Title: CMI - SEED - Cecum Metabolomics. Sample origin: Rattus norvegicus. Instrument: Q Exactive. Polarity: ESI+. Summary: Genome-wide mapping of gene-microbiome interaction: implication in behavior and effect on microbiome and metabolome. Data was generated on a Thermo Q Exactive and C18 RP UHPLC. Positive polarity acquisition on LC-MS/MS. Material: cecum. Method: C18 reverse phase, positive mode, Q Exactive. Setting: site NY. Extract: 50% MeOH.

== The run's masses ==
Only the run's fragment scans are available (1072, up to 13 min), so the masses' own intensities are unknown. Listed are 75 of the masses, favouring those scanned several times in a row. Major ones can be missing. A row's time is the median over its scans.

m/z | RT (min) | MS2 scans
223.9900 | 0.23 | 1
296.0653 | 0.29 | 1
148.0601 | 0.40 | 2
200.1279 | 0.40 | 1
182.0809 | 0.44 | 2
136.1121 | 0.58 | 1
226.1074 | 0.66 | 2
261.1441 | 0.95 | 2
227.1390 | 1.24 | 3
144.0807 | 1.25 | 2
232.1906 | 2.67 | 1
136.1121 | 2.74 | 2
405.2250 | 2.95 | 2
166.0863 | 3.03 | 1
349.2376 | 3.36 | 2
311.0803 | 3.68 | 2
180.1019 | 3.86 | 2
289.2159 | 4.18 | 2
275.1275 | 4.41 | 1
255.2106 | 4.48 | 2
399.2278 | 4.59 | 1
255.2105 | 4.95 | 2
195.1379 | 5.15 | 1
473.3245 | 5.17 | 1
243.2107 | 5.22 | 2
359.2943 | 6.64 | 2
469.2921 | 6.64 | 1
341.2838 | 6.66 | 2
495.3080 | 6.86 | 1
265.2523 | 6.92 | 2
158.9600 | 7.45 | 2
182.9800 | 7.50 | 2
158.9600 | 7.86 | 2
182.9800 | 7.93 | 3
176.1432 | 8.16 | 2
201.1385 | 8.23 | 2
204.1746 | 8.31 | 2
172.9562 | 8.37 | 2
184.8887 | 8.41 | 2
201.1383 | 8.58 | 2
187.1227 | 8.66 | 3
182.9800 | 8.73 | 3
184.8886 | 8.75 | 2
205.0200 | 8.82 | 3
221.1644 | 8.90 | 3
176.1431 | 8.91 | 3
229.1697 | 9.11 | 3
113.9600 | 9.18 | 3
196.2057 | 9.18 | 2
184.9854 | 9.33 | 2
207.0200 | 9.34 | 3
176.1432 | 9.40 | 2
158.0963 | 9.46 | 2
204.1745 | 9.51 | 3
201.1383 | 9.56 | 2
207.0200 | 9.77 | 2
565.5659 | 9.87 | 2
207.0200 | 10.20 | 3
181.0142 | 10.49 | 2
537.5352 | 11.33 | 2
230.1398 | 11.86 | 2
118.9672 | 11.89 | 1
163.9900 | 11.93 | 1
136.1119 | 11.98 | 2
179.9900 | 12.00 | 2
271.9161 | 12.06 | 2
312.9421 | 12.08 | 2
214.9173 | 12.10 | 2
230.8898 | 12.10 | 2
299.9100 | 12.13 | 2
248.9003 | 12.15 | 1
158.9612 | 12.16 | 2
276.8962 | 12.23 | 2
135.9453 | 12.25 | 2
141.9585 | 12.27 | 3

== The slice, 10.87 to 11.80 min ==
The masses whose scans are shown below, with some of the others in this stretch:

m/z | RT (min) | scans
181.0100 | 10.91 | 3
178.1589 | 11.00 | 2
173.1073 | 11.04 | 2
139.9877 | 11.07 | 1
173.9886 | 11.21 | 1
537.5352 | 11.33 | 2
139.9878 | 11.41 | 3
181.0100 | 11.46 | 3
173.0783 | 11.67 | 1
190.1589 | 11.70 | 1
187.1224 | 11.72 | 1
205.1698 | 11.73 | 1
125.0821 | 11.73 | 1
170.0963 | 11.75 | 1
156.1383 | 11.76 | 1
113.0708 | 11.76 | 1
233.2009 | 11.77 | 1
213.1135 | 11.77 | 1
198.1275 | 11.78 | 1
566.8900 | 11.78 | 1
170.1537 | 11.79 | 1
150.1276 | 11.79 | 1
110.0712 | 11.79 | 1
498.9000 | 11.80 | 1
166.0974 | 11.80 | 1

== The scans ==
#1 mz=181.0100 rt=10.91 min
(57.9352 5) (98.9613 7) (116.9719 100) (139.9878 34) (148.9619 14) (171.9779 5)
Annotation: Likely inorganic or metal-containing ion.

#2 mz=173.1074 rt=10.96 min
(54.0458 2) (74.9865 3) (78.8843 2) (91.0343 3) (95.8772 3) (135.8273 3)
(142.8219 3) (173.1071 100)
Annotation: Ion formula probably C11H13N2+.

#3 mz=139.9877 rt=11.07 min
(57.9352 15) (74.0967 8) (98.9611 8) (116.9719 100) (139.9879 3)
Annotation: Likely inorganic or metal-containing ion.

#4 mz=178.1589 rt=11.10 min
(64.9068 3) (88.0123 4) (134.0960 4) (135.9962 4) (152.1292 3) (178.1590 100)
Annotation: Likely formula C12H19N ([M+H]+, ion C12H20N+).

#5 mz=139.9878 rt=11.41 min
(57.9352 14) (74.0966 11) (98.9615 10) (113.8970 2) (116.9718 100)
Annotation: Likely inorganic or metal-containing ion. A better scan would help confirm this.

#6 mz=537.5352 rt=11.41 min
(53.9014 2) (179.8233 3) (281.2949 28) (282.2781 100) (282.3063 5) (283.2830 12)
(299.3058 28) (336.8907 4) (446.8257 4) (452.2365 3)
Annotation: [M+H]+ of C34H68N2O2; a weak lead is N-[2-(hexadecanoylamino)ethyl]hexadecanamide, CCCCCCCCCCCCCCCC(=O)NCCNC(=O)CCCCCCCCCCCCCCC or something close to it. Class: Fatty Acyls.
Annotated peaks: 281.2949: C18H37N2+ | 282.2781: C18H36NO+ | 299.3058: C18H39N2O+

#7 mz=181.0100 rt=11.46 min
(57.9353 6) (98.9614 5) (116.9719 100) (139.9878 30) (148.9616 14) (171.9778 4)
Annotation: Likely inorganic or metal-containing ion.

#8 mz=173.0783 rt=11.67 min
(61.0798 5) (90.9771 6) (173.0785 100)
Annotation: Likely inorganic or metal-containing ion. A better scan would help confirm this.

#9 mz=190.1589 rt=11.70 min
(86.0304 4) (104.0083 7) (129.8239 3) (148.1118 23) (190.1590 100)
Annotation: Likely formula C13H19N ([M+H]+, ion C13H20N+).
Annotated peaks: 148.1118: C10H14N+ (loss of C3H6) | 190.1590: precursor

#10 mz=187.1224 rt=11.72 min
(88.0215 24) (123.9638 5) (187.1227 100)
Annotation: Ion formula probably C12H15N2+. A better scan would help confirm this.

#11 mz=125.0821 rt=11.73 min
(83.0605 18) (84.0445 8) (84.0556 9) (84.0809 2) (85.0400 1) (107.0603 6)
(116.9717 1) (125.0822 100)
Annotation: Ion formula probably C5H9N4+.
Annotated peaks: 83.0605: C4H7N2+ (loss of CH2N2) | 84.0556: C3H6N3+ (loss of C2H3N) | 125.0822: precursor

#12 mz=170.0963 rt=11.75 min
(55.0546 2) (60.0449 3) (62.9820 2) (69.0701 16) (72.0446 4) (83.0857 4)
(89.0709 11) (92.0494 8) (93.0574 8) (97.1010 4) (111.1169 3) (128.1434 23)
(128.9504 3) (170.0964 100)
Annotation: Composition C12H12N+; not identified further.

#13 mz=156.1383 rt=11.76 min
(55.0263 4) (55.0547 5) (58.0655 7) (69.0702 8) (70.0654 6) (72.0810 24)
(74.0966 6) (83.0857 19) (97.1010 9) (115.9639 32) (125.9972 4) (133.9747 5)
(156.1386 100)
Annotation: Likely formula C9H17NO ([M+H]+, ion C9H18NO+).
Annotated peaks: 55.0547: C4H7+ (loss of C5H11NO) | 58.0655: C3H8N+ (loss of C6H10O) | 69.0702: C5H9+ (loss of C4H9NO) | 70.0654: C4H8N+ (loss of C5H10O) | 72.0810: C4H10N+ (loss of C5H8O) | 74.0966: C4H12N+ (loss of C5H6O) | 83.0857: C6H11+ (loss of C3H7NO) | 97.1010: C7H13+ (loss of C2H5NO) | 156.1386: precursor

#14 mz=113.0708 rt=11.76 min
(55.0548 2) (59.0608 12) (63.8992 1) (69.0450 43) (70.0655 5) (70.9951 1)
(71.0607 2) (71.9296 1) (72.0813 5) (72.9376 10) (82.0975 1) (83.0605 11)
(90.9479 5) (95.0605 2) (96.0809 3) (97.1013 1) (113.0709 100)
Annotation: Likely formula C5H8N2O ([M+H]+, ion C5H9N2O+).
Annotated peaks: 55.0548: C4H7+ (loss of CH2N2O) | 59.0608: C2H7N2+ (loss of C3H2O) | 69.0450: C3H5N2+ (loss of C2H4O) | 70.0655: C4H8N+ (loss of HNCO) | 71.0607: C3H7N2+ (loss of C2H2O) | 83.0605: C4H7N2+ (loss of CH2O) | 95.0605: C5H7N2+ (loss of H2O) | 113.0709: precursor
Ranked candidates for C5H8N2O [M+H]+: OCCn1ccnc1, p=0.18 | not listed, p=0.82

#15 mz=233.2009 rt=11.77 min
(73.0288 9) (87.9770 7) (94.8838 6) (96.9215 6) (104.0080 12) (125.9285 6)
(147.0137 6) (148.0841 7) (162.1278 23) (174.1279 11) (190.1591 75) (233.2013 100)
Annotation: Likely formula C15H24N2 ([M+H]+, ion C15H25N2+). A better scan would help confirm this.
Annotated peaks: 162.1278: C11H16N+ (loss of C4H9N) | 174.1279: C12H16N+ (loss of C3H9N) | 190.1591: C13H20N+ (loss of C2H5N) | 233.2013: precursor

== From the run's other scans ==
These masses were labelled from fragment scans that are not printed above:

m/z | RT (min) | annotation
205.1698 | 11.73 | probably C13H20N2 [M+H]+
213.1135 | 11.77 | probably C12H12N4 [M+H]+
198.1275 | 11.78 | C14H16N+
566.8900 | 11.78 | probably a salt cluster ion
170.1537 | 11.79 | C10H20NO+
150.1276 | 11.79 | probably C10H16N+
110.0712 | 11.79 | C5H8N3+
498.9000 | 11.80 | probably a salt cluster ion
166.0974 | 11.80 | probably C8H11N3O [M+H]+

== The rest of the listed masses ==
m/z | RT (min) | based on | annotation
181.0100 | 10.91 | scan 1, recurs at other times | probably an inorganic or metal-containing ion (perhaps background, or a peak's tail)
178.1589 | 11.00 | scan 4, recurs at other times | probably C12H19N [M+H]+ (perhaps background, or a peak's tail)
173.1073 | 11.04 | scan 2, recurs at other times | tentatively C11H13N2+ (perhaps background, or a peak's tail)
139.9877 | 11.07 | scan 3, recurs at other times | probably an inorganic or metal-containing ion (perhaps background, or a peak's tail)
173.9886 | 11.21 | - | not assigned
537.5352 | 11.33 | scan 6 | tentatively N-[2-(hexadecanoylamino)ethyl]hexadecanamide or an isomer, C34H68N2O2 [M+H]+, usually a lab contaminant
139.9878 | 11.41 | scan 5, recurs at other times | probably an inorganic or metal-containing ion (perhaps background, or a peak's tail)
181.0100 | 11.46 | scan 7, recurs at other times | probably an inorganic or metal-containing ion (perhaps background, or a peak's tail)
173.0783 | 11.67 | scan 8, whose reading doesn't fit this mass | not assigned
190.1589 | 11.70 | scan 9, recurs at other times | probably C13H19N [M+H]+ (perhaps background, or a peak's tail)
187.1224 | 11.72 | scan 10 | tentatively C12H15N2+
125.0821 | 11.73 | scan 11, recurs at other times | tentatively C5H9N4+ (perhaps background, or a peak's tail)
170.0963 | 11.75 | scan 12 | probably C12H12N+
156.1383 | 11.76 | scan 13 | probably C9H17NO [M+H]+
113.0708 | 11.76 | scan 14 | probably C5H8N2O [M+H]+
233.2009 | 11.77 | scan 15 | probably C15H24N2 [M+H]+